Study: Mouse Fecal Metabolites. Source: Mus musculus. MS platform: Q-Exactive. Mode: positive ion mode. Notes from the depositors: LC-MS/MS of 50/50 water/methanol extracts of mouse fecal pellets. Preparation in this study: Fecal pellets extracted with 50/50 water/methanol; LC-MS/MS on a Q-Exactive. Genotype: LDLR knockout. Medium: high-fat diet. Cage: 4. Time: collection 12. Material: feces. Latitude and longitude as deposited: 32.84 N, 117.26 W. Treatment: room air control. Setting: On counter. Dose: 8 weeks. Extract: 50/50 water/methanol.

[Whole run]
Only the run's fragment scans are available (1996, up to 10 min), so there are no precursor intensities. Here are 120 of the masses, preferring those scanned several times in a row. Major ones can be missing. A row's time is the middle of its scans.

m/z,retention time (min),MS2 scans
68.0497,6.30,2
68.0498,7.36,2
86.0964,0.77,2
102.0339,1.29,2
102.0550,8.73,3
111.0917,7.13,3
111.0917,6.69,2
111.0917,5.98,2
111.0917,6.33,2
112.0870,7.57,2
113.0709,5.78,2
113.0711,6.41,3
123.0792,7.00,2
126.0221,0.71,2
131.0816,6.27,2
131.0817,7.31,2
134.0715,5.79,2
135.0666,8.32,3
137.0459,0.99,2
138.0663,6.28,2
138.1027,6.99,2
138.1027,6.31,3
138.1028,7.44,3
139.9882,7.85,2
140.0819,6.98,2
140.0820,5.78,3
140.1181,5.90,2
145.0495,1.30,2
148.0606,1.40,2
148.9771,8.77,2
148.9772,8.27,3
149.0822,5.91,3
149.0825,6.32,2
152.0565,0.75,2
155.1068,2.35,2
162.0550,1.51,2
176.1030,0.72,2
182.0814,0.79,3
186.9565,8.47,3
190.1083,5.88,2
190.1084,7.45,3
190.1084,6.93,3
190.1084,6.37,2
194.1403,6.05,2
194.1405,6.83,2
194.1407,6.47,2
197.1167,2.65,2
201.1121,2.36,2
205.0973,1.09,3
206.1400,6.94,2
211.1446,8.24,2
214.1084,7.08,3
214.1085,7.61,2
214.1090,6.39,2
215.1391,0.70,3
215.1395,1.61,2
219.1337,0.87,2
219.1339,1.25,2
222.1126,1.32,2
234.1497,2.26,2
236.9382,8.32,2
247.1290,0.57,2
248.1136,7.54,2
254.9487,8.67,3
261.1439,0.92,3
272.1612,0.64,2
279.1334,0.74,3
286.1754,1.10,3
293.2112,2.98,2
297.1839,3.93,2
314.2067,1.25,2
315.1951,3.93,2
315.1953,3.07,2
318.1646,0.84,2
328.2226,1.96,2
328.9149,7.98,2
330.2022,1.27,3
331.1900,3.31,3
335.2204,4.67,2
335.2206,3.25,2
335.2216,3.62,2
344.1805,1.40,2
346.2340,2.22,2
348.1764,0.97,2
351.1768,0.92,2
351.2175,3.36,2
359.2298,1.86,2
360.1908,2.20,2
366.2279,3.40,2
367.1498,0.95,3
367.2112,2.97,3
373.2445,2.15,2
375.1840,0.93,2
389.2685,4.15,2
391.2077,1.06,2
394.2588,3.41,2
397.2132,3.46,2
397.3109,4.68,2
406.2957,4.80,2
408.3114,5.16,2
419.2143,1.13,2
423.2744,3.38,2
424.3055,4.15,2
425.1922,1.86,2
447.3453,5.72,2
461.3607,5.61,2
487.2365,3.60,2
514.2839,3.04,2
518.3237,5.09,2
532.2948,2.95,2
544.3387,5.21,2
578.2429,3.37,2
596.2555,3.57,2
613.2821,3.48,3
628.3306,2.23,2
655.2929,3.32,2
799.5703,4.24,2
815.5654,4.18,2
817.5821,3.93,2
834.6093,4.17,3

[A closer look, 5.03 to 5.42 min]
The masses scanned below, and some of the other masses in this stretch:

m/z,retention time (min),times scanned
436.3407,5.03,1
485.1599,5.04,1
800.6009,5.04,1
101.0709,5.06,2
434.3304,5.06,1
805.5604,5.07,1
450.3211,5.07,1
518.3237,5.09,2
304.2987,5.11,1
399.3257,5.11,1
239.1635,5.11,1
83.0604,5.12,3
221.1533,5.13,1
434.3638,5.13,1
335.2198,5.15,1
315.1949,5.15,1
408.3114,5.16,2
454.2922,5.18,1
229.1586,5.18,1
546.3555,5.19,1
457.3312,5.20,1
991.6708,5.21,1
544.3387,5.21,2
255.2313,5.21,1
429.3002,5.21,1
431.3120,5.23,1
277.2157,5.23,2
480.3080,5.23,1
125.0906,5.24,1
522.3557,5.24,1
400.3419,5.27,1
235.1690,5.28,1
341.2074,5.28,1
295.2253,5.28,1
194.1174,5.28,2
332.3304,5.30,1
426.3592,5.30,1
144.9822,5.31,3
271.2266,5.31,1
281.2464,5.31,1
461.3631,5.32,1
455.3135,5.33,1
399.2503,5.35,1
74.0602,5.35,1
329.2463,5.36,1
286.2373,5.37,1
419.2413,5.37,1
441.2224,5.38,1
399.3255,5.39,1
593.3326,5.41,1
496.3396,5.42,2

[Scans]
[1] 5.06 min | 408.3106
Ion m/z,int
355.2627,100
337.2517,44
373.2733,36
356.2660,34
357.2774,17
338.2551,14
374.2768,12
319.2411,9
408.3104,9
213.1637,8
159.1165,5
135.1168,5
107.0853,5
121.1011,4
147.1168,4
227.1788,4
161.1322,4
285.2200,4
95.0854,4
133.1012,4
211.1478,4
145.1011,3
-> Composition C24H42NO4+; not identified further. Class: Steroids and steroid derivatives.
Annotated peaks: 408.3104 precursor; 373.2733 C24H37O3+; 355.2627 C24H35O2+; 337.2517 C24H33O+; 319.2411 C24H31+; 213.1637 C16H21+; 161.1322 C12H17+; 159.1165 C12H15+; 147.1168 C11H15+; 135.1168 C10H15+; 121.1011 C9H13+; 107.0853 C8H11+

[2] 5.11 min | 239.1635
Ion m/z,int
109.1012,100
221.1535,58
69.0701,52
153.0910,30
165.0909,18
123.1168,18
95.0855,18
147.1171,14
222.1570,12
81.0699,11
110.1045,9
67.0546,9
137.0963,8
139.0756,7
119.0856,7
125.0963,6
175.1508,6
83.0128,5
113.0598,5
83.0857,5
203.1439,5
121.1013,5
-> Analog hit: 6-[(2Z)-pent-2-en-1-yl]oxan-2-one | CCC=CCC1CCCC(=O)O1 | [M+H]+ | delta +70.0419 | +C4H6O. So [M+H]+ of C14H22O3. Treat the relationship as a lead only.
Annotated peaks: 221.1535 C14H21O2+; 203.1439 C14H19O+; 165.0909 C10H13O2+; 153.0910 C9H13O2+; 139.0756 C8H11O2+; 137.0963 C9H13O+; 125.0963 C8H13O+; 123.1168 C9H15+; 113.0598 C6H9O2+; 109.1012 C8H13+; 95.0855 C7H11+; 83.0857 C6H11+; 81.0699 C6H9+; 69.0701 C5H9+; 67.0546 C5H7+

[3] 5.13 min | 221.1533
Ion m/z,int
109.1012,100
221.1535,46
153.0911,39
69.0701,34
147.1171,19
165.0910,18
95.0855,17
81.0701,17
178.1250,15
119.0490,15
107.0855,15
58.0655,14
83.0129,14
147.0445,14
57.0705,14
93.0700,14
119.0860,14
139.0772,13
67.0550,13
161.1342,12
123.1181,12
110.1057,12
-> Appears at about the same time as scan 2, and together they fit one molecule, C14H22O3, as [M+H]+ there and [M+H-H2O]+ here. So this ion is probably C14H21O2+.
Annotated peaks: 221.1535 precursor; 165.0910 C10H13O2+; 153.0911 C9H13O2+; 147.1171 C11H15+; 119.0860 C9H11+; 119.0490 C8H7O+; 109.1012 C8H13+; 107.0855 C8H11+; 95.0855 C7H11+; 93.0700 C7H9+; 83.0129 C4H3O2+; 81.0701 C6H9+; 69.0701 C5H9+; 67.0550 C5H7+; 57.0705 C4H9+

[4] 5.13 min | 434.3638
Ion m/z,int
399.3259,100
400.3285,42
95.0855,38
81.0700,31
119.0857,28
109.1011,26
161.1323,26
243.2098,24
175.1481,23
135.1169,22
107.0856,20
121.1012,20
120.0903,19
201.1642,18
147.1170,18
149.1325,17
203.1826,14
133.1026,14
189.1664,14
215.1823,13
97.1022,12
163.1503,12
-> Composition C27H48NO3+; not identified further. Class: Steroids and steroid derivatives.
Annotated peaks: 399.3259 C27H43O2+; 243.2098 C18H27+; 201.1642 C15H21+; 175.1481 C13H19+; 161.1323 C12H17+; 149.1325 C11H17+; 147.1170 C11H15+; 135.1169 C10H15+; 121.1012 C9H13+; 119.0857 C9H11+; 109.1011 C8H13+; 107.0856 C8H11+; 97.1022 C7H13+; 95.0855 C7H11+; 81.0700 C6H9+

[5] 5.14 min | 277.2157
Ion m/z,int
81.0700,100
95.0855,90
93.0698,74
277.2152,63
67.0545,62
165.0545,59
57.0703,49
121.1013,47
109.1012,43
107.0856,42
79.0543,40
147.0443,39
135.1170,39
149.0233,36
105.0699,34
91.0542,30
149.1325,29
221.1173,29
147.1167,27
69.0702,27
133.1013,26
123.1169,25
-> Composition C18H29O2+; not identified further. Class: Fatty Acyls.
Annotated peaks: 277.2152 precursor; 149.1325 C11H17+; 147.1167 C11H15+; 135.1170 C10H15+; 133.1013 C10H13+; 123.1169 C9H15+; 121.1013 C9H13+; 109.1012 C8H13+; 107.0856 C8H11+; 105.0699 C8H9+; 95.0855 C7H11+; 93.0698 C7H9+; 91.0542 C7H7+; 81.0700 C6H9+; 79.0543 C6H7+; 69.0702 C5H9+; 67.0545 C5H7+; 57.0703 C4H9+

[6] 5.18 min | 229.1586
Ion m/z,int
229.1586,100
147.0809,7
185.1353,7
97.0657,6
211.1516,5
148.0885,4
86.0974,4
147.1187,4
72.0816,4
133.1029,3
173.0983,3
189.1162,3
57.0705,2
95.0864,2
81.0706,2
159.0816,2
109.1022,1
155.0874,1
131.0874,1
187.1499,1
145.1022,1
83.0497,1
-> By mass alone: 145.1022 C11H13+, 109.1022 C8H13+, 97.0657 C6H9O+, 95.0864 C7H11+, 83.0497 C5H7O+, 81.0706 C6H9+, 57.0705 C4H9+.

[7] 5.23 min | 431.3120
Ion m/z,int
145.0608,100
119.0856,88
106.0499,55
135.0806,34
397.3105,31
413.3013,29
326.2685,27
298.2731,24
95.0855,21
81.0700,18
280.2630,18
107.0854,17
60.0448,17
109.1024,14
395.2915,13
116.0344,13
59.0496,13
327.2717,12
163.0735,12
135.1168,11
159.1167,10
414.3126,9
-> Likely formula C22H42N2O6 ([M+H]+, ion C22H43N2O6+). Class: Carboxylic acids and derivatives.
Chance of each structure for C22H42N2O6 [M+H]+: N-3-hydroxy-13-methyl-hexadecanoyl glycyl-serine, CC(C)CCCCCCCCCCCC(O)CC(=O)NCC(=O)NC(CO)C(=O)O (0.17); CCCCCCCCCCCCCCC(O)CC(=O)NCC(=O)NC(CO)C(=O)O (in silico) (0.03); none of these (0.80)
Annotated peaks: 413.3013 C22H41N2O5+; 395.2915 C22H39N2O4+; 326.2685 C19H36NO3+; 298.2731 C18H36NO2+; 280.2630 C18H34NO+; 159.1167 C12H15+; 145.0608 C5H9N2O3+; 135.1168 C10H15+; 135.0806 C9H11O+; 119.0856 C9H11+; 116.0344 C4H6NO3+; 107.0854 C8H11+; 106.0499 C3H8NO3+; 95.0855 C7H11+; 81.0700 C6H9+; 60.0448 C2H6NO+; 59.0496 C3H7O+

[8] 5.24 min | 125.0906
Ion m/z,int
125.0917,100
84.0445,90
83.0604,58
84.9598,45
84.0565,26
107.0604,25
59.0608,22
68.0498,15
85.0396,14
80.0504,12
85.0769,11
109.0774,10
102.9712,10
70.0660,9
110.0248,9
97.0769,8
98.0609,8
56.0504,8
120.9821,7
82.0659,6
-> Ion formula probably C6H10N3+. What was isolated is the M+1 isotope of that ion.

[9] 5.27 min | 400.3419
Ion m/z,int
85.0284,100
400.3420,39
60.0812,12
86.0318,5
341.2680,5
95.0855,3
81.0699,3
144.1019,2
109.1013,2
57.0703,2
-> Composition C23H46NO4+; not identified further. Class: Fatty Acyls.
Annotated peaks: 400.3420 precursor; 341.2680 C20H37O4+; 85.0284 C4H5O2+; 60.0812 C3H10N+

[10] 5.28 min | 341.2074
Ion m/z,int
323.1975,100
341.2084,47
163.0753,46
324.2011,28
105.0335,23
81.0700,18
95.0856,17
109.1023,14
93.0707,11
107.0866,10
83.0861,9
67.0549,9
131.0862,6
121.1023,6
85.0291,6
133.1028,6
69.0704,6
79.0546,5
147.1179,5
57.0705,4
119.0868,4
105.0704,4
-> Likely formula C20H30O3 ([M+Na]+, ion C20H30NaO3+).
Annotated peaks: 341.2084 precursor; 323.1975 C20H28NaO2+; 163.0753 C10H11O2+; 147.1179 C11H15+; 131.0862 C10H11+; 107.0866 C8H11+; 105.0704 C8H9+; 105.0335 C7H5O+; 95.0856 C7H11+; 93.0707 C7H9+; 85.0291 C4H5O2+; 83.0861 C6H11+; 81.0700 C6H9+; 79.0546 C6H7+; 69.0704 C5H9+; 67.0549 C5H7+; 57.0705 C4H9+

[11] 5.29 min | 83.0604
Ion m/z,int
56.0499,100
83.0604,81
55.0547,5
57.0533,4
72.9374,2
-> Composition C4H7N2+; not identified further. May be an in-source fragment.
Annotated peaks: 83.0604 precursor; 56.0499 C3H6N+

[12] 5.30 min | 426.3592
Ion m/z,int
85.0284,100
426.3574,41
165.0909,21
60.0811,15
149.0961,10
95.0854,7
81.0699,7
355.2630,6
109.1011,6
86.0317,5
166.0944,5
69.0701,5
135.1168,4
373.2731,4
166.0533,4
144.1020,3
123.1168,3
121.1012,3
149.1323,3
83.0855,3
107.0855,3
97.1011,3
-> acylcarnitine; CAR 18:1; C25H47NO4; [M+H]+.
Annotated peaks: 426.3574 precursor; 165.0909 C10H13O2+; 149.0961 C10H13O+; 109.1011 C8H13+; 95.0854 C7H11+; 85.0284 C4H5O2+; 81.0699 C6H9+; 69.0701 C5H9+; 60.0811 C3H10N+

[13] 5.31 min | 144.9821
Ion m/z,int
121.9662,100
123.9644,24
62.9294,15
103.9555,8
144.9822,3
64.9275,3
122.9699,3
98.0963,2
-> Likely inorganic or metal-containing ion.

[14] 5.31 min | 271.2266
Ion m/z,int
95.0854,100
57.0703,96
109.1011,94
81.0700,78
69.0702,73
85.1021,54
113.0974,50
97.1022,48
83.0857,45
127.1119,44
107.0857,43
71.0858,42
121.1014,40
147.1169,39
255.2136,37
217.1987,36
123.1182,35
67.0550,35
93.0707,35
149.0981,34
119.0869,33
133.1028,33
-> Composition C16H31O3+; not identified further.
Chance of each structure for C16H30O3 [M+H]+: 9-Oxohexadecanoic acid, CCCCCCCC(=O)CCCCCCCC(=O)O (0.14); 10-keto palmitic acid, CCCCCCC(=O)CCCCCCCCC(=O)O (0.05); none of these (0.81)
Annotated peaks: 147.1169 C11H15+; 127.1119 C8H15O+; 121.1014 C9H13+; 109.1011 C8H13+; 107.0857 C8H11+; 97.1022 C7H13+; 95.0854 C7H11+; 93.0707 C7H9+; 85.1021 C6H13+; 83.0857 C6H11+; 81.0700 C6H9+; 71.0858 C5H11+; 69.0702 C5H9+; 67.0550 C5H7+; 57.0703 C4H9+

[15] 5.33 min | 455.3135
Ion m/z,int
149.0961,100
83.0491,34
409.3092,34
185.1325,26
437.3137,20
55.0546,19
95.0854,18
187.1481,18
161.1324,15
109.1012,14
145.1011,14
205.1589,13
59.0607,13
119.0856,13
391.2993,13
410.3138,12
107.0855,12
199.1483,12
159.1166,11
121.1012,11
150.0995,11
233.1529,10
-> Likely formula C29H42O4 ([M+H]+, ion C29H43O4+).
Annotated peaks: 409.3092 C28H41O2+; 391.2993 C28H39O+; 233.1529 C15H21O2+; 205.1589 C14H21O+; 199.1483 C15H19+; 187.1481 C14H19+; 185.1325 C14H17+; 161.1324 C12H17+; 159.1166 C12H15+; 149.0961 C10H13O+; 145.1011 C11H13+; 121.1012 C9H13+; 119.0856 C9H11+; 109.1012 C8H13+; 107.0855 C8H11+; 95.0854 C7H11+; 83.0491 C5H7O+; 55.0546 C4H7+

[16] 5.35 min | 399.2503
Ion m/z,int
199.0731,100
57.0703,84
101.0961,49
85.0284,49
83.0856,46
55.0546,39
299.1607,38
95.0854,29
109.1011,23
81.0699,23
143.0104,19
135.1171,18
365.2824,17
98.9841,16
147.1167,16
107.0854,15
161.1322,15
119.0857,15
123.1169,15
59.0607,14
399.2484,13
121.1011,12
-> [M+H]+ of C18H39O7P, probably Tri(butoxyethyl)phosphate, CCCCOCCOP(=O)(OCCOCCCC)OCCOCCCC.
Chance of each structure for C18H39O7P [M+H]+: Tri(butoxyethyl)phosphate, CCCCOCCOP(=O)(OCCOCCCC)OCCOCCCC (0.85); none of these (0.15)
Annotated peaks: 399.2484 precursor; 299.1607 C12H28O6P+ from *OP(=O)(OCCOCCCC)OCCOCCCC; 199.0731 C6H16O5P+; 161.1322 C12H17+; 147.1167 C11H15+; 143.0104 C2H8O5P+; 135.1171 C10H15+; 123.1169 C9H15+; 121.1011 C9H13+; 119.0857 C9H11+; 109.1011 C8H13+; 107.0854 C8H11+; 101.0961 C6H13O+ from *CCOCCCC; 98.9841 H4O4P+; 95.0854 C7H11+; 85.0284 C4H5O2+; 83.0856 C6H11+; 81.0699 C6H9+; 57.0703 C4H9+ from *CCCC; 55.0546 C4H7+

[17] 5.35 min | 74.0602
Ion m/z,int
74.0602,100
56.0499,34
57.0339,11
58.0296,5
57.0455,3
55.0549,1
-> Likely formula C3H7NO ([M+H]+, ion C3H8NO+).
Chance of each structure for C3H7NO [M+H]+: Aminoacetone, CC(=O)CN (0.42); Acetone oxime, CC(C)=NO (0.06); N-Methylacetamide, CNC(C)=O (0.03); 3-Aminopropanal, NCCC=O (0.03); none of these (0.46)
Annotated peaks: 74.0602 precursor; 58.0296 C2H4NO+; 57.0339 C3H5O+; 56.0499 C3H6N+

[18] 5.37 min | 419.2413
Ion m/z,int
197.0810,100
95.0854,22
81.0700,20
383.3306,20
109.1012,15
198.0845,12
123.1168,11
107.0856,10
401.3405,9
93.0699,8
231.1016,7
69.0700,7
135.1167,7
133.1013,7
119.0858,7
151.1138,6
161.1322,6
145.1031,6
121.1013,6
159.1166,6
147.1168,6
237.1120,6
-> Likely formula C24H34O6 ([M+H]+, ion C24H35O6+). Class: Prenol lipids.
Annotated peaks: 237.1120 C13H17O4+; 231.1016 C14H15O3+; 197.0810 C10H13O4+; 161.1322 C12H17+; 159.1166 C12H15+; 147.1168 C11H15+; 135.1167 C10H15+; 133.1013 C10H13+; 123.1168 C9H15+; 121.1013 C9H13+; 119.0858 C9H11+; 109.1012 C8H13+; 107.0856 C8H11+; 95.0854 C7H11+; 93.0699 C7H9+; 81.0700 C6H9+; 69.0700 C5H9+

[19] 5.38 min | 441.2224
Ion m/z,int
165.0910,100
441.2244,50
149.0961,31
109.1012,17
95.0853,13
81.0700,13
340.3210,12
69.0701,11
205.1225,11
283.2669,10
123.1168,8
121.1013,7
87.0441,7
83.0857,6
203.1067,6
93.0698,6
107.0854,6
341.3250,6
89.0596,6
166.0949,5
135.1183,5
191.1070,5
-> Comes out with scan 18, and the two masses fit one molecule, C24H34O6, as [M+H]+ there and [M+Na]+ here. So this ion is probably C24H34NaO6+.
Annotated peaks: 441.2244 precursor; 205.1225 C13H17O2+; 203.1067 C13H15O2+; 191.1070 C12H15O2+; 165.0910 C10H13O2+; 149.0961 C10H13O+; 123.1168 C9H15+; 121.1013 C9H13+; 109.1012 C8H13+; 107.0854 C8H11+; 95.0853 C7H11+; 93.0698 C7H9+; 87.0441 C4H7O2+; 83.0857 C6H11+; 81.0700 C6H9+; 69.0701 C5H9+

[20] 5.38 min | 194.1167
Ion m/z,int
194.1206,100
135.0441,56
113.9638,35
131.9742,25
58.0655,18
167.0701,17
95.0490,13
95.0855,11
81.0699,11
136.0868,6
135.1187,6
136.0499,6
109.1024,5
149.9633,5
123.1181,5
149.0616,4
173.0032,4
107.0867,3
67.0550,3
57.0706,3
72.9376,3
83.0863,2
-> Losses from the precursor: C3H9N to 135.0441. By mass alone: 95.0855 C7H11+, 81.0699 C6H9+, 67.0550 C5H7+, 58.0655 C3H8N+, 57.0706 C4H9+.

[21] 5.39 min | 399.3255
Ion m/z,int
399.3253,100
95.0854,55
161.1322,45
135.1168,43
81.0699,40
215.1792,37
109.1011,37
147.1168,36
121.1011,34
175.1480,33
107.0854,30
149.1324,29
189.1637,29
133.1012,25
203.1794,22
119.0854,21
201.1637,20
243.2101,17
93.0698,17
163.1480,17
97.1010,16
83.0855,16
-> Likely formula C27H46O4 ([M+H-2H2O]+, ion C27H43O2+). Class: Steroids and steroid derivatives.
Chance of each structure: 3beta,7beta-Dihydroxy-5beta-cholestan-26-oic acid, CC(CCCC(C)C1CCC2C3C(O)CC4CC(O)CCC4(C)C3CCC12C)C(=O)O as [M+H-2H2O]+ (0.21); 3-hydroxy-5-cholestenoic acid, CC(CCCC(C)C1CCC2C3CC=C4CC(O)CCC4(C)C3CCC12C)C(=O)O as [M+H-H2O]+ (0.20); none of these (0.59)
Annotated peaks: 399.3253 precursor; 243.2101 C18H27+; 215.1792 C16H23+; 203.1794 C15H23+; 201.1637 C15H21+; 189.1637 C14H21+; 175.1480 C13H19+; 163.1480 C12H19+; 161.1322 C12H17+; 149.1324 C11H17+; 147.1168 C11H15+; 135.1168 C10H15+; 133.1012 C10H13+; 121.1011 C9H13+; 119.0854 C9H11+; 109.1011 C8H13+; 107.0854 C8H11+; 97.1010 C7H13+; 95.0854 C7H11+; 93.0698 C7H9+; 83.0855 C6H11+; 81.0699 C6H9+

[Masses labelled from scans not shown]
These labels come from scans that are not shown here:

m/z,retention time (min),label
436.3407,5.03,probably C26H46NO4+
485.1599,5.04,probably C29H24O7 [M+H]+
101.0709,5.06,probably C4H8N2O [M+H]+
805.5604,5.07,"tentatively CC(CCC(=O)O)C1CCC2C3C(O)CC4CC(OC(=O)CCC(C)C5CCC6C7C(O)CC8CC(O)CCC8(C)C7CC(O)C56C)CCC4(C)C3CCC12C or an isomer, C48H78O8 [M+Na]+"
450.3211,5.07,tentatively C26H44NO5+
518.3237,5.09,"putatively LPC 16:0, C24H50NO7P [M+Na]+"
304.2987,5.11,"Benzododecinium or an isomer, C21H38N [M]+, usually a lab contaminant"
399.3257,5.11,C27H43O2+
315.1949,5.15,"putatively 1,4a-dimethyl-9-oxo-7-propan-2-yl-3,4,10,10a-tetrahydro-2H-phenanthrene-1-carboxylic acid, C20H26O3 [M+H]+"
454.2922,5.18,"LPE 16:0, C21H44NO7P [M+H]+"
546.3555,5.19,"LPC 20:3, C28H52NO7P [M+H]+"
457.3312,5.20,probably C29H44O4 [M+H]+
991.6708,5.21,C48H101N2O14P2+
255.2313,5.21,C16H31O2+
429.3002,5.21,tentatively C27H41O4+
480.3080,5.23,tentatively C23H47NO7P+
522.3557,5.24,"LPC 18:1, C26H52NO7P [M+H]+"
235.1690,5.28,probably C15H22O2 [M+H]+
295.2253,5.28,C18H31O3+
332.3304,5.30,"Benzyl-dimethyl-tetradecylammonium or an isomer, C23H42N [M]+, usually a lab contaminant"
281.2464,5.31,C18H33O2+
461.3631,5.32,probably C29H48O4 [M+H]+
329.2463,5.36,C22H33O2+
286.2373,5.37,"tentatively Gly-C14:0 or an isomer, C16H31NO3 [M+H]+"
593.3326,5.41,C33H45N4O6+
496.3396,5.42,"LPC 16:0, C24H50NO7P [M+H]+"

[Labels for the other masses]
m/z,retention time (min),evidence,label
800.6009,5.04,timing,probably [M+NH4]+ of the molecule that gives 805.5604 (C48H78O8)
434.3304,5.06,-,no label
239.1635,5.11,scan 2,probably C14H22O3 [M+H]+
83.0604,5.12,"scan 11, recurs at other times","C4H7N2+ (perhaps background, or a peak's tail)"
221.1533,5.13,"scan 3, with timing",probably [M+H-H2O]+ of the molecule that gives 239.1635 (C14H22O3)
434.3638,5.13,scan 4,C27H48NO3+
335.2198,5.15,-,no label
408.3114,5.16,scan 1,C24H42NO4+
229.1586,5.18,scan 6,no label
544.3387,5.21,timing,probably [M+Na]+ of the molecule that gives 522.3557 (LPC 18:1)
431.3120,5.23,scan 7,probably C22H42N2O6 [M+H]+
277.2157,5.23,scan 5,C18H29O2+
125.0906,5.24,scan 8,perhaps an isotope peak of C6H10N3+
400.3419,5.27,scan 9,C23H46NO4+
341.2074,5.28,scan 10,probably C20H30O3 [M+Na]+
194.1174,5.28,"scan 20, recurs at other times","no label (perhaps background, or a peak's tail)"
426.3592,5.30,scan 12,"CAR 18:1, C25H47NO4 [M+H]+"
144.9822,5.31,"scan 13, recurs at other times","probably an inorganic or metal-containing ion (perhaps background, or a peak's tail)"
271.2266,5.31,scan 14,C16H31O3+
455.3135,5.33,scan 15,probably C29H42O4 [M+H]+
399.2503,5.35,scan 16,"likely Tri(butoxyethyl)phosphate, C18H39O7P [M+H]+, usually a lab contaminant"
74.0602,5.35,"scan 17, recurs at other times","probably C3H7NO [M+H]+ (perhaps background, or a peak's tail)"
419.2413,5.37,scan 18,probably C24H34O6 [M+H]+
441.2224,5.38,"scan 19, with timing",probably [M+Na]+ of the molecule that gives 419.2413 (C24H34O6)
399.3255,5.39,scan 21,probably C27H46O4 [M+H-2H2O]+

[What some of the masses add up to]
- At 5.07 min, 2 masses probably come from one molecule, tentatively CC(CCC(=O)O)C1CCC2C3C(O)CC4CC(OC(=O)CCC(C)C5CCC6C7C(O)CC8CC(O)CCC8(C)C7CC(O)C56C)CCC4(C)C3CCC12C or an isomer (C48H78O8): 805.5604 [M+Na]+ and 800.6009 [M+NH4]+.
- At 5.11 min, 2 masses probably come from one molecule, C14H22O3: 239.1635 [M+H]+ and 221.1533 [M+H-H2O]+.
- At 5.24 min, 2 masses probably come from one molecule, LPC 18:1 (C26H52NO7P): 522.3557 [M+H]+ and 544.3387 [M+Na]+.
- At 5.37 min, 2 masses probably come from one molecule, C24H34O6: 419.2413 [M+H]+ and 441.2224 [M+Na]+.